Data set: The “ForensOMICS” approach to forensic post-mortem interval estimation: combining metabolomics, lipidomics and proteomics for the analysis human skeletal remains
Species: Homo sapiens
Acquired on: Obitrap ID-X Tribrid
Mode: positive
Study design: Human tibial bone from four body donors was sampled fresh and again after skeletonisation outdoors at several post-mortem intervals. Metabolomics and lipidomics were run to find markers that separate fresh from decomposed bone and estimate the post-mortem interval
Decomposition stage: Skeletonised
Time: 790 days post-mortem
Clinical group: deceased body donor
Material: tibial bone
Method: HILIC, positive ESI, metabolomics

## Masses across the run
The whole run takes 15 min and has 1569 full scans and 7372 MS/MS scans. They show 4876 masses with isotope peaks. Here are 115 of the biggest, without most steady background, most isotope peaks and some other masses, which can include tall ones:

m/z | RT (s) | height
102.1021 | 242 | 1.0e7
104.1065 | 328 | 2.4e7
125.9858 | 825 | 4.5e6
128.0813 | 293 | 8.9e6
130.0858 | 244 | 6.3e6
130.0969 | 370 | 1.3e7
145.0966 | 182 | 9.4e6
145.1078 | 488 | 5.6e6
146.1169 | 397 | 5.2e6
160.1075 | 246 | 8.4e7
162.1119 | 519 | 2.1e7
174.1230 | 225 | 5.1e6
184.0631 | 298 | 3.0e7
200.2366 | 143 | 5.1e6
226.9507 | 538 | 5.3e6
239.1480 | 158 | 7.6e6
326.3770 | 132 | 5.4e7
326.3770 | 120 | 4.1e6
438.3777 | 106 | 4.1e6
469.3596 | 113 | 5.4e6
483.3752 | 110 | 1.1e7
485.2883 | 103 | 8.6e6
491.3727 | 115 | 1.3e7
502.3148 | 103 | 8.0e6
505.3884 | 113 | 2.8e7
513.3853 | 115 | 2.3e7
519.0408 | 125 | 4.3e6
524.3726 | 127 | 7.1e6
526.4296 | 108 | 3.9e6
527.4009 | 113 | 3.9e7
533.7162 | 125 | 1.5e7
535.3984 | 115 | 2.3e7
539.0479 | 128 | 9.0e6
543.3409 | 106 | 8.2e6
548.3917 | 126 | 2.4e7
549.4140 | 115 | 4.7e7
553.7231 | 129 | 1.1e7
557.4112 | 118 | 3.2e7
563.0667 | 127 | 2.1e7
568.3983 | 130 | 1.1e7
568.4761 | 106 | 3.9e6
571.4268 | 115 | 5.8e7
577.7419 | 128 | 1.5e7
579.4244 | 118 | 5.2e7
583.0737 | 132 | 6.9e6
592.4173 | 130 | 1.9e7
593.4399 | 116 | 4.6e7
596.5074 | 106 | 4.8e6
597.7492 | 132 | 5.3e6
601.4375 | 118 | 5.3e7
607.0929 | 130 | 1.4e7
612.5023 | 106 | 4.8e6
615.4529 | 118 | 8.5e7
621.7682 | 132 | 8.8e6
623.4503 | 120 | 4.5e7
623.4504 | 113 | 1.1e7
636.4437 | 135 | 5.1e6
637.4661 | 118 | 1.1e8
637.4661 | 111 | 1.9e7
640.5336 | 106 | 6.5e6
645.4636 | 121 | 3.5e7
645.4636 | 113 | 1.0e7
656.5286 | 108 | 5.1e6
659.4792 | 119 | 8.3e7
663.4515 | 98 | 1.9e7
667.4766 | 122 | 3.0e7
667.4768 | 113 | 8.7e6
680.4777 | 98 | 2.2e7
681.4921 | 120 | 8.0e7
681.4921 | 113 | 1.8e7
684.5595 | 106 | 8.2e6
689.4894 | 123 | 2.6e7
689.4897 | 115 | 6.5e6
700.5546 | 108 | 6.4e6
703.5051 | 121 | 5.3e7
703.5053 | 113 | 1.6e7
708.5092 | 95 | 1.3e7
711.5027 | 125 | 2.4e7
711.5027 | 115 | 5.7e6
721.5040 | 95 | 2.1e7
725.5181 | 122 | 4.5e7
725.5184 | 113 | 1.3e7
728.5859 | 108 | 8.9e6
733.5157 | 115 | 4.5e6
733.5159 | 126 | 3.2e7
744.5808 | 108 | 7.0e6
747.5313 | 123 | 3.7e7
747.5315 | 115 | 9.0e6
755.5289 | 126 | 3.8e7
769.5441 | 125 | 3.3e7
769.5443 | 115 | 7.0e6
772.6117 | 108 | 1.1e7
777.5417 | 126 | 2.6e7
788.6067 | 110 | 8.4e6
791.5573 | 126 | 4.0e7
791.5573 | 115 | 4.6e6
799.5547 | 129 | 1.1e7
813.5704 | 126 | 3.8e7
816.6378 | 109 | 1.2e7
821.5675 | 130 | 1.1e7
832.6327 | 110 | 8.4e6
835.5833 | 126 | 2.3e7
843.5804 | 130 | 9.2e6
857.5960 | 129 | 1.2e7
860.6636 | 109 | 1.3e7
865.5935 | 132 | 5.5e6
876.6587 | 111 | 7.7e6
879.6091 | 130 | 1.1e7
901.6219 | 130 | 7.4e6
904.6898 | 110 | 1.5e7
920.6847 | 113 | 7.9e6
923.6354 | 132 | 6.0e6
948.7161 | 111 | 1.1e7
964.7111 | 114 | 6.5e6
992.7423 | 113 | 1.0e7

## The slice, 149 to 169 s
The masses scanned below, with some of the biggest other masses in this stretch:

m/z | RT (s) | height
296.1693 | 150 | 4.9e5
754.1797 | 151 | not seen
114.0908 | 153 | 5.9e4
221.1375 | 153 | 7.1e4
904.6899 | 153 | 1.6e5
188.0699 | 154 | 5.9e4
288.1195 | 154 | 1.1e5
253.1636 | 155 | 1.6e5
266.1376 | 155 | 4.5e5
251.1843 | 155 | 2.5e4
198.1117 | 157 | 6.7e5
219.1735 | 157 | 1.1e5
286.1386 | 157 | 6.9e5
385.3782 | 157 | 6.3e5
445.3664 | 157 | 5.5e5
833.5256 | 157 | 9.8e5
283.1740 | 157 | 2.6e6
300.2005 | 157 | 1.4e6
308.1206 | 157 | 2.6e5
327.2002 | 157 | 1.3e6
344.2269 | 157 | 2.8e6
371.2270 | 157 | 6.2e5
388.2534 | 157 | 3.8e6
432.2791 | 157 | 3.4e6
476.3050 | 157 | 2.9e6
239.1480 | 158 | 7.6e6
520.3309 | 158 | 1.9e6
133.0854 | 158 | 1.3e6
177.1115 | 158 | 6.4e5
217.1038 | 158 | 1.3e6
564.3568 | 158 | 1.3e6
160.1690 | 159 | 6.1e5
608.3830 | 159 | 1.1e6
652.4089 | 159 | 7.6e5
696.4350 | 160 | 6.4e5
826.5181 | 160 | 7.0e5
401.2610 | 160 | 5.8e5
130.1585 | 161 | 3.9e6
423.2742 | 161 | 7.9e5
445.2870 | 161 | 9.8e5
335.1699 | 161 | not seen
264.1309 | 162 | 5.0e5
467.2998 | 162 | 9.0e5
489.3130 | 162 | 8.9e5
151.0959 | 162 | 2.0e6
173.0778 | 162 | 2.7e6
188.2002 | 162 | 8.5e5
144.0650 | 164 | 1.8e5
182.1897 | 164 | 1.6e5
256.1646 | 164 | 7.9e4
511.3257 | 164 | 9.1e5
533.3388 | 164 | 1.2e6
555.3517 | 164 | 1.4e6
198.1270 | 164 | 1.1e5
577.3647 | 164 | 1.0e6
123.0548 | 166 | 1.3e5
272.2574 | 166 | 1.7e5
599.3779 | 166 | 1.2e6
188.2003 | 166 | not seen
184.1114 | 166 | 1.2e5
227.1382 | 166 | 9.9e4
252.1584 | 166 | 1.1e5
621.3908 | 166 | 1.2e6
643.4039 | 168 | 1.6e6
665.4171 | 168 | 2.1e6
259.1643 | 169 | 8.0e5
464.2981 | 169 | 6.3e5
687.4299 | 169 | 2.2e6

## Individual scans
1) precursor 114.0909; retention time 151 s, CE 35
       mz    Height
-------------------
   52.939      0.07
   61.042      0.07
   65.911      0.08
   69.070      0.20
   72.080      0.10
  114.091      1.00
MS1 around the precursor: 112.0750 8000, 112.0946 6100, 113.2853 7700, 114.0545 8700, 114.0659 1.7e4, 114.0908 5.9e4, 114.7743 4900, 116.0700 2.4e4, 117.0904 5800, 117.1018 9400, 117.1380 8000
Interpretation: Likely formula C6H11NO ([M+H]+, ion C6H12NO+).
Fragment ions:
69.070 = C5H9+ (CH3NO lost)
72.080 = C4H10N+ (C2H2O lost)
114.091 = precursor
Candidates for C6H11NO [M+H]+, with the chance of each:
Caprolactam, OC1=NCCCCC1 (0.34)
something else (0.66)

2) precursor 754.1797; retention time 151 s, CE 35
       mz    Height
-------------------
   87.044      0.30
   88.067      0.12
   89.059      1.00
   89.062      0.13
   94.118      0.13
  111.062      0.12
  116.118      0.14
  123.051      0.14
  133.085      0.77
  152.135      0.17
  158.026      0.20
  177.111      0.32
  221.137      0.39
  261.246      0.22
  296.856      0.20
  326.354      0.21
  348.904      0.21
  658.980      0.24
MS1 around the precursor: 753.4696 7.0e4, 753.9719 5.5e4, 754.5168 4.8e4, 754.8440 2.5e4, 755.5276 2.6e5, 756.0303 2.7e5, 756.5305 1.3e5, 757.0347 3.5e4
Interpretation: Unassigned.

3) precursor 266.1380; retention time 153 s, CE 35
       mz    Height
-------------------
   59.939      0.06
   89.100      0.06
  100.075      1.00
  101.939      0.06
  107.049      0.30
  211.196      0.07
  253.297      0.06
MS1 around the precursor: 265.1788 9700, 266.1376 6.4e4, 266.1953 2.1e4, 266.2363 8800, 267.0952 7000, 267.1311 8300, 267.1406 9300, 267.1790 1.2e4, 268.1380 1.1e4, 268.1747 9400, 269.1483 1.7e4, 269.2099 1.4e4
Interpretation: Best ion formula, uncertain: C14H20NO4+.
Fragment ions:
100.075 = C5H10NO+
107.049 = C7H7O+

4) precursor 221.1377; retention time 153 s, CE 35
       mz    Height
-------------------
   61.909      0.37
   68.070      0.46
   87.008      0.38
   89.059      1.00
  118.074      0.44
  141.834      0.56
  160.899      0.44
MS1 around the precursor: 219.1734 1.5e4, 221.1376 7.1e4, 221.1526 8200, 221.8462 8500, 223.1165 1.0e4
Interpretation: Likely formula C10H20O5 ([M+H]+, ion C10H21O5+). Much of the strong signal is not assigned to this ion.

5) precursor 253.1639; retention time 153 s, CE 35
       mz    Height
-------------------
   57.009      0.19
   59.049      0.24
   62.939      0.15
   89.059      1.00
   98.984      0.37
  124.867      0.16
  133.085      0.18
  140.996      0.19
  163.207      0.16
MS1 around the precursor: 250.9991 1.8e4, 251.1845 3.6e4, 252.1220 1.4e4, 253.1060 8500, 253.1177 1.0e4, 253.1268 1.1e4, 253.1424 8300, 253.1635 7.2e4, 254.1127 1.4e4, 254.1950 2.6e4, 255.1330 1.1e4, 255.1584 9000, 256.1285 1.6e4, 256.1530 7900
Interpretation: Best ion formula, uncertain: C11H25O6+. This scan alone may not settle the call.
Fragment ions:
59.049 = C3H7O+
89.059 = C4H9O2+
133.085 = C6H13O3+
Candidates for C11H24O6 [M+H]+, with the chance of each:
2,5,8,11,14-Pentaoxahexadecan-16-ol, COCCOCCOCCOCCOCCO (0.15)
COCCOCCOCOCCOCCOC (0.05)
2,3,4,5,6-pentamethoxyhexan-1-ol, COCC(OC)C(OC)C(OC)C(CO)OC (0.04)
1,2,4,5,6-pentamethoxyhexan-3-ol, COCC(OC)C(O)C(OC)C(COC)OC (0.03)
something else (0.73)

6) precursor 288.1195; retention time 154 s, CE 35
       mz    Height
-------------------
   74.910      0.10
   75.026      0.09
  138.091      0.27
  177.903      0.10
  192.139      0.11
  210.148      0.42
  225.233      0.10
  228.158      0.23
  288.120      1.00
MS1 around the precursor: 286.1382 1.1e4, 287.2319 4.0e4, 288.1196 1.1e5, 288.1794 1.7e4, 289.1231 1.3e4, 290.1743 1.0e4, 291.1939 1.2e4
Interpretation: The ion is C14H19NNaO4+. This ion alone may not settle the call.

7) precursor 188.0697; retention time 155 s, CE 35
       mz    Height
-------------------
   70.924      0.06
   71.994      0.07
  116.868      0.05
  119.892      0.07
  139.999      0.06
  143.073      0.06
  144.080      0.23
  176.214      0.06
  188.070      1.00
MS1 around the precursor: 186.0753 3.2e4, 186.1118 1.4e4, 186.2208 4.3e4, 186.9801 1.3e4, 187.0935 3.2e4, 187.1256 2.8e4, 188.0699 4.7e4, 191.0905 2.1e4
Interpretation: Best ion formula, uncertain: C11H10NO2+.

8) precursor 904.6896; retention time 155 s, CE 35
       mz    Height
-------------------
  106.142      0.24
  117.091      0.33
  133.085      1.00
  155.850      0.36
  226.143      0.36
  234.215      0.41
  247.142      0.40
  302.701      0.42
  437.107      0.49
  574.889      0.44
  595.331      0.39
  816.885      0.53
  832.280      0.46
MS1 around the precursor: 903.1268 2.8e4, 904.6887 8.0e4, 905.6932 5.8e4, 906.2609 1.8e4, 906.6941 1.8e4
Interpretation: No confident match or formula.

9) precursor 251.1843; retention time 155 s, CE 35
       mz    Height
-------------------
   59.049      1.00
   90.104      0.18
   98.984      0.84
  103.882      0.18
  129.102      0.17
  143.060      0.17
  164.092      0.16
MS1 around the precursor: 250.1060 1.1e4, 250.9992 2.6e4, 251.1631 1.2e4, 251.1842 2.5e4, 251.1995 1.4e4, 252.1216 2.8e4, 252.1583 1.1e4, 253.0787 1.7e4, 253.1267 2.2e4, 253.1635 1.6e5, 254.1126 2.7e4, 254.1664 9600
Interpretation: No confident match or formula. The spectrum may be mixed.

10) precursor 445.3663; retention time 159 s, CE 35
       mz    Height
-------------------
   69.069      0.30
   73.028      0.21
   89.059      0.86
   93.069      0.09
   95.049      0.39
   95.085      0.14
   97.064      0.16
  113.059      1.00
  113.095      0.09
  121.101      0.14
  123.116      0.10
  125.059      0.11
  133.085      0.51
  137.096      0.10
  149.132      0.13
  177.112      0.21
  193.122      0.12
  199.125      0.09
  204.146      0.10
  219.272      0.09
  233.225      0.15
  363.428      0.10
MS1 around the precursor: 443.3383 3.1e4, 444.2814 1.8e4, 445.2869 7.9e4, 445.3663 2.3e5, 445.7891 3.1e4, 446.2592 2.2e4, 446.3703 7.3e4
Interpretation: Best ion formula, uncertain: C29H49O3+. This scan alone may not settle the call.
Fragment ions:
69.069 = C5H9+
73.028 = C3H5O2+
93.069 = C7H9+
95.049 = C6H7O+
95.085 = C7H11+
97.064 = C6H9O+
113.059 = C6H9O2+
113.095 = C7H13O+
121.101 = C9H13+
123.116 = C9H15+
125.059 = C7H9O2+
137.096 = C9H13O+
149.132 = C11H17+
193.122 = C12H17O2+
233.225 = C17H29+

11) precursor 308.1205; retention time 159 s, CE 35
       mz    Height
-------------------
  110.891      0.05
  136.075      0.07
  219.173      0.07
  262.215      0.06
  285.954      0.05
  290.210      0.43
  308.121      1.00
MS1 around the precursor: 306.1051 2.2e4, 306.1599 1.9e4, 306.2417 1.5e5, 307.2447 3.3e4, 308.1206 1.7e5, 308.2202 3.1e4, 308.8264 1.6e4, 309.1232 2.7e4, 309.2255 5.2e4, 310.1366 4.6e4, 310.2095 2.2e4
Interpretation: The ion is C12H19N3NaO5+. This ion alone may not settle the call.

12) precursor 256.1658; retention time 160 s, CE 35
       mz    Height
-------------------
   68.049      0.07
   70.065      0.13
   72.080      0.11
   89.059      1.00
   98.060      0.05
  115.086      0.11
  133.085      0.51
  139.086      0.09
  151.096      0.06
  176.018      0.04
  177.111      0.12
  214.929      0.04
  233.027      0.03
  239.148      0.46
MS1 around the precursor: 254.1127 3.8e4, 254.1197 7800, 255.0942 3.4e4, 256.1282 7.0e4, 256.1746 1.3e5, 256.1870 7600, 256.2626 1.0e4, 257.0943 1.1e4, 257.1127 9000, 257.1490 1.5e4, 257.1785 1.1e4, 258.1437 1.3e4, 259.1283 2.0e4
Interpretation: Unknown. The spectrum may be mixed.

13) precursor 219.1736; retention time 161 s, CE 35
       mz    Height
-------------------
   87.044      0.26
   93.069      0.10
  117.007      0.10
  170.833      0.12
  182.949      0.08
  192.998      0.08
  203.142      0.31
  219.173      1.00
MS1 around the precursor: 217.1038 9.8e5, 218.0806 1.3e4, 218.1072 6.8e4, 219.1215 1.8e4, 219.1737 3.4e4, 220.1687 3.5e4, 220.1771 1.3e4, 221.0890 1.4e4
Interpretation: Best ion formula, uncertain: C15H23O+.

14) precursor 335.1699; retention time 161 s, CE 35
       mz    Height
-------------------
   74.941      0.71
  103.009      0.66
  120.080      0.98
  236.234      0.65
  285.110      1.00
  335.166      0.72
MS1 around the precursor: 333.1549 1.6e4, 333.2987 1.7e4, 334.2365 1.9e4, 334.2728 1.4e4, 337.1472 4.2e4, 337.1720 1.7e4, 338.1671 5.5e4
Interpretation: Best ion formula, uncertain: C16H23N4O4+. This scan alone may not settle the call.

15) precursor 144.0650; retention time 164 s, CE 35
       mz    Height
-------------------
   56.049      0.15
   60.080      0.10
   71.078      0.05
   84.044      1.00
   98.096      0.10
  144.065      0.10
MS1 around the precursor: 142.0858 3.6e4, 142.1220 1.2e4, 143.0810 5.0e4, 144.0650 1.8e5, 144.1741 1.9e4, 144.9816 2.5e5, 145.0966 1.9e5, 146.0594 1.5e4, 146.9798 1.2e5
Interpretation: Likely formula C6H9NO3 ([M+H]+, ion C6H10NO3+).
Fragment ions:
56.049 = C3H6N+ (C3H4O3 lost)
60.080 = C3H10N+ (C3O3 lost)
84.044 = C4H6NO+ (C2H4O2 lost)
144.065 = precursor

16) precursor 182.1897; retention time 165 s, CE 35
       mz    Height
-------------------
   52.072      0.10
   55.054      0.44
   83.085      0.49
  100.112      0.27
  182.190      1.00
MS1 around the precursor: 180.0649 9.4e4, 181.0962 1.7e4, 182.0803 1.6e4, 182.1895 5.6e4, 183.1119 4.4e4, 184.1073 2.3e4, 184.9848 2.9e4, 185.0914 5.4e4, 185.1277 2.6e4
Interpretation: The ion is C12H24N+.
Fragment ions:
55.054 = C4H7+
83.085 = C6H11+ (C6H13N lost)
100.112 = C6H14N+ (C6H10 lost)
182.190 = precursor

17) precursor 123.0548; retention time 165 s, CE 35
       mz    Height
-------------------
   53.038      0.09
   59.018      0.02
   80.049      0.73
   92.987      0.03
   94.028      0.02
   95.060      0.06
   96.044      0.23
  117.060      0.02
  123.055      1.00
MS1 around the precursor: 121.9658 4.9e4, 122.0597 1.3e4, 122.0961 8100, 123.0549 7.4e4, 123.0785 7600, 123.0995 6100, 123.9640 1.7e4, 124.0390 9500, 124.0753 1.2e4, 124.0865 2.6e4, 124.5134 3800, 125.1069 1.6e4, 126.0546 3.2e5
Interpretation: [M+H]+ of C6H6N2O, probably Nicotinamide, NC(=O)c1cccnc1.
Fragment ions:
53.038 = C4H5+ (C2H2N2O lost)
80.049 = C5H6N+ (HNCO lost)
95.060 = C5H7N2+ (CO lost)
96.044 = C5H6NO+ (HCN lost)
123.055 = precursor
Candidates for C6H6N2O [M+H]+, with the chance of each:
Nicotinamide, NC(=O)c1cccnc1 (0.89)
Isonicotinamide, NC(=O)c1ccncc1 (0.04)
something else (0.07)

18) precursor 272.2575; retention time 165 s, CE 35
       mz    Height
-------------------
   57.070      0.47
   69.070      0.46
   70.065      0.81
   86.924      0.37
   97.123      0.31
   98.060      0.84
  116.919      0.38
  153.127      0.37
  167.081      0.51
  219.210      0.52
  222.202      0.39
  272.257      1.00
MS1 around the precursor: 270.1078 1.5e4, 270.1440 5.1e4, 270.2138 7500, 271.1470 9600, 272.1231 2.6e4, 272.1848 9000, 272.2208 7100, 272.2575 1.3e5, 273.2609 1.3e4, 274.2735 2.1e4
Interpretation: The ion is C16H34NO2+. Class: Fatty Acyls.
Fragment ions:
57.070 = C4H9+
69.070 = C5H9+
70.065 = C4H8N+
98.060 = C5H8NO+
219.210 = C16H27+ (2 H2O + NH3 lost)
272.257 = precursor
Candidates for C16H33NO2 [M+H]+, with the chance of each:
delmopinol, CCCC(CCC)CCCC1COCCN1CCO (0.43)
something else (0.57)

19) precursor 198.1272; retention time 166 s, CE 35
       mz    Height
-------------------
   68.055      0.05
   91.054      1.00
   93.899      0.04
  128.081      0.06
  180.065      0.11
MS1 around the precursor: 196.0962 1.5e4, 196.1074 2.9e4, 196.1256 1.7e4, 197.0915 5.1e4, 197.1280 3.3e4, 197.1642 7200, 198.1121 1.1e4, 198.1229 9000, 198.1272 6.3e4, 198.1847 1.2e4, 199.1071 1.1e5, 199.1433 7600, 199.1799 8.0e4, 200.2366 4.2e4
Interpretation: The ion is C14H16N+.
Fragment ions:
91.054 = C7H7+

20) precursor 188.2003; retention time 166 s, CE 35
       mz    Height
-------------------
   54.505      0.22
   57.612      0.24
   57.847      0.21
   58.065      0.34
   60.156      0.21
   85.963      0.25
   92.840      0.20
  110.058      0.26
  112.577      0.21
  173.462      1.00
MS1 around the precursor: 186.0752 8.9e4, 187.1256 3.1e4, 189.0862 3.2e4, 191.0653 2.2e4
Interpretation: Likely formula C11H25NO ([M+H]+, ion C11H26NO+). Much of the strong signal is not assigned to this ion.

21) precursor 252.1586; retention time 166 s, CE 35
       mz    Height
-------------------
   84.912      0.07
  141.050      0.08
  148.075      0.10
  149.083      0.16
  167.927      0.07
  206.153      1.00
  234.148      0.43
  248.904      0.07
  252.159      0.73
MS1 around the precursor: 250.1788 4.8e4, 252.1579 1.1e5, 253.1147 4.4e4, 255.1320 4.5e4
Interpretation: Likely formula C14H21NO3 ([M+H]+, ion C14H22NO3+).
Fragment ions:
148.075 = C9H10NO+
149.083 = C9H11NO+•
206.153 = C13H20NO+ (CH2O2 lost)
234.148 = C14H20NO2+ (H2O lost)
252.159 = precursor

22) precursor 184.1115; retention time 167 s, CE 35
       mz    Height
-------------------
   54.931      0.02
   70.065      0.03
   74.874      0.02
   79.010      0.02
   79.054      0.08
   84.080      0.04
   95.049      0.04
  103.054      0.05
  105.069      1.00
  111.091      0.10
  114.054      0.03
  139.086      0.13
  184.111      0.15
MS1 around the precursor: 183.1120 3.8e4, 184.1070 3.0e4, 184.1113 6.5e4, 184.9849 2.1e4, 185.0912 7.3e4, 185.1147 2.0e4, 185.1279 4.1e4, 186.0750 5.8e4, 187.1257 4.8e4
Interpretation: Likely formula C13H14N ([M]+, ion C13H14N+).
Fragment ions:
79.054 = C6H7+
84.080 = C5H10N+
103.054 = C8H7+ (C5H7N lost)
105.069 = C8H9+ (C5H5N lost)
184.111 = precursor
Candidates for C13H14N [M]+, with the chance of each:
1-[(3-methylphenyl)methyl]pyridin-1-ium, Cc1cccc(C[n+]2ccccc2)c1 (0.10)
1-(2-phenylethyl)pyridin-1-ium, c1ccc(CC[n+]2ccccc2)cc1 (0.03)
something else (0.87)

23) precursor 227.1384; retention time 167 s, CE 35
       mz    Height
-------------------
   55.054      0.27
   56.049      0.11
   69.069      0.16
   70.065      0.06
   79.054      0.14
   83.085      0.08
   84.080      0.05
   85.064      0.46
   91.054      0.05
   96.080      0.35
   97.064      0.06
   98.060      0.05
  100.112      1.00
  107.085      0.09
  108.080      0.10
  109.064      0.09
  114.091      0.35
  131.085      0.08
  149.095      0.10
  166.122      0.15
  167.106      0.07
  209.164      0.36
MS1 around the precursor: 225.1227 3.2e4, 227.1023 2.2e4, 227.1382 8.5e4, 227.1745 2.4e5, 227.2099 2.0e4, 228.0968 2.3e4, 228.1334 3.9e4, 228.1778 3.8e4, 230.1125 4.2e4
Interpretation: Likely formula C11H18N2O3 ([M+H]+, ion C11H19N2O3+).
Fragment ions:
55.054 = C4H7+
56.049 = C3H6N+
69.069 = C5H9+
70.065 = C4H8N+
79.054 = C6H7+
83.085 = C6H11+
84.080 = C5H10N+
85.064 = C5H9O+
91.054 = C7H7+
96.080 = C6H10N+
97.064 = C6H9O+
98.060 = C5H8NO+
100.112 = C6H14N+
107.085 = C8H11+
108.080 = C7H10N+
109.064 = C7H9O+
114.091 = C6H12NO+
131.085 = C10H11+
149.095 = C10H13O+ (CH6N2O2 lost)
166.122 = C10H16NO+ (CH3NO2 lost)
167.106 = C10H15O2+ (CH4N2O lost)

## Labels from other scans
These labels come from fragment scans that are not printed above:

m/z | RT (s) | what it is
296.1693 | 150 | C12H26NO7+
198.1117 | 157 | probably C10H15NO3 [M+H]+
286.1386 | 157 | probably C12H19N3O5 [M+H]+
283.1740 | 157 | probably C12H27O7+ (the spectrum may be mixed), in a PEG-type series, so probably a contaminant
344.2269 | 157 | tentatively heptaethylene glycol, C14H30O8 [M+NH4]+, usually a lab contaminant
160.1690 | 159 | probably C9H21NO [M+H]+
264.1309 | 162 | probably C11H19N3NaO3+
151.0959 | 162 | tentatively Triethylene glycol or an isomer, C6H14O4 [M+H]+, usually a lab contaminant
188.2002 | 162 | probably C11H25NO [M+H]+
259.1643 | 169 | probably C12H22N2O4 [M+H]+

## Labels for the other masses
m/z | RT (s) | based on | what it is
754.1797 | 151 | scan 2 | unlabelled
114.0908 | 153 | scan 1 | probably C6H11NO [M+H]+
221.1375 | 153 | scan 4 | probably C10H20O5 [M+H]+ (the spectrum may be mixed)
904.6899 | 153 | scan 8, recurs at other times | unlabelled (perhaps background, or a peak's tail)
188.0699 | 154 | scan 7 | tentatively C11H10NO2+
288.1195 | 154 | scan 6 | probably C14H19NNaO4+
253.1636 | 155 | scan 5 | tentatively C11H25O6+
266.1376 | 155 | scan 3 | tentatively C14H20NO4+
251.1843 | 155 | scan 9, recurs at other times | unlabelled (perhaps background, or a peak's tail)
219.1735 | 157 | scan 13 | tentatively C15H23O+
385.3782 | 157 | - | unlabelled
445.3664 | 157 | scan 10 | tentatively C29H49O3+
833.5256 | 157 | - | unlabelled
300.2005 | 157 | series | likely a PEG-type polymer or detergent, one of a series with steps of C2H4O
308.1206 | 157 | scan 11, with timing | probably [M+Na]+ of the molecule that gives 286.1386 (C12H19N3O5)
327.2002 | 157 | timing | probably [M+H]+ of the molecule that gives 344.2269 (tentatively heptaethylene glycol), usually a lab contaminant
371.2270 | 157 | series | likely a PEG-type polymer or detergent, one of a series with steps of C2H4O
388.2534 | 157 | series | likely a PEG-type polymer or detergent, one of a series with steps of C2H4O
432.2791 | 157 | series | likely a PEG-type polymer or detergent, one of a series with steps of C2H4O
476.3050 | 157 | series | likely a PEG-type polymer or detergent, one of a series with steps of C2H4O
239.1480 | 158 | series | likely a PEG-type polymer or detergent, one of a series with steps of C2H4O
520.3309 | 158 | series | likely a PEG-type polymer or detergent, one of a series with steps of C2H4O
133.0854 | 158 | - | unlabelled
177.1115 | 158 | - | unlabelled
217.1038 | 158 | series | likely a PEG-type polymer or detergent, one of a series with steps of C2H4O
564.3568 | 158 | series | likely a PEG-type polymer or detergent, one of a series with steps of C2H4O
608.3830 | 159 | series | likely a PEG-type polymer or detergent, one of a series with steps of C2H4O
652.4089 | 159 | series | likely a PEG-type polymer or detergent, one of a series with steps of C2H4O
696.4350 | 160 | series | likely a PEG-type polymer or detergent, one of a series with steps of C2H4O
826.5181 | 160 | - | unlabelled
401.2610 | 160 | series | likely a PEG-type polymer or detergent, one of a series with steps of C2H4O
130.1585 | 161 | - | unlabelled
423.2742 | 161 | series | likely a PEG-type polymer or detergent, one of a series with steps of C2H4O
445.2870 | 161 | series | likely a PEG-type polymer or detergent, one of a series with steps of C2H4O
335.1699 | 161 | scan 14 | tentatively C16H23N4O4+ (not in the survey scan, so doubtful)
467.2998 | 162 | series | likely a PEG-type polymer or detergent, one of a series with steps of C2H4O
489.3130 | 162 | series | likely a PEG-type polymer or detergent, one of a series with steps of C2H4O
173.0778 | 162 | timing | probably [M+Na]+ of the molecule that gives 151.0959 (tentatively Triethylene glycol or an isomer), usually a lab contaminant
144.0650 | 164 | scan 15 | probably C6H9NO3 [M+H]+
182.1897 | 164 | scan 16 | C12H24N+
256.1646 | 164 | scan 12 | unlabelled
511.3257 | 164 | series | likely a PEG-type polymer or detergent, one of a series with steps of C2H4O
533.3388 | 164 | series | likely a PEG-type polymer or detergent, one of a series with steps of C2H4O
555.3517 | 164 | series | likely a PEG-type polymer or detergent, one of a series with steps of C2H4O
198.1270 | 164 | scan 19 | C14H16N+
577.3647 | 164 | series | likely a PEG-type polymer or detergent, one of a series with steps of C2H4O
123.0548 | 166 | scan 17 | likely Nicotinamide, C6H6N2O [M+H]+
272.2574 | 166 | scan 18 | C16H34NO2+
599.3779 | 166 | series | likely a PEG-type polymer or detergent, one of a series with steps of C2H4O
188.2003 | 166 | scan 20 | probably C11H25NO [M+H]+ (the spectrum may be mixed) (not in the survey scan, so doubtful)
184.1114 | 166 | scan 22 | probably C13H14N [M]+
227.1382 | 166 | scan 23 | probably C11H18N2O3 [M+H]+
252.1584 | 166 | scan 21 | probably C14H21NO3 [M+H]+
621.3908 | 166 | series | likely a PEG-type polymer or detergent, one of a series with steps of C2H4O
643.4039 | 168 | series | likely a PEG-type polymer or detergent, one of a series with steps of C2H4O
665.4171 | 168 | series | likely a PEG-type polymer or detergent, one of a series with steps of C2H4O
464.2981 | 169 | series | likely a PEG-type polymer or detergent, one of a series with steps of C2H4O
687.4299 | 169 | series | likely a PEG-type polymer or detergent, one of a series with steps of C2H4O

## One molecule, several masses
- At 157 s, 2 masses probably come from one molecule, C12H19N3O5: 286.1386 [M+H]+ and 308.1206 [M+Na]+.
- At 157 s, 2 masses probably come from one molecule, tentatively heptaethylene glycol (C14H30O8), usually a lab contaminant: 344.2269 [M+NH4]+ and 327.2002 [M+H]+.
- At 162 s, 2 masses probably come from one molecule, tentatively Triethylene glycol or an isomer (C6H14O4), usually a lab contaminant: 151.0959 [M+H]+ and 173.0778 [M+Na]+.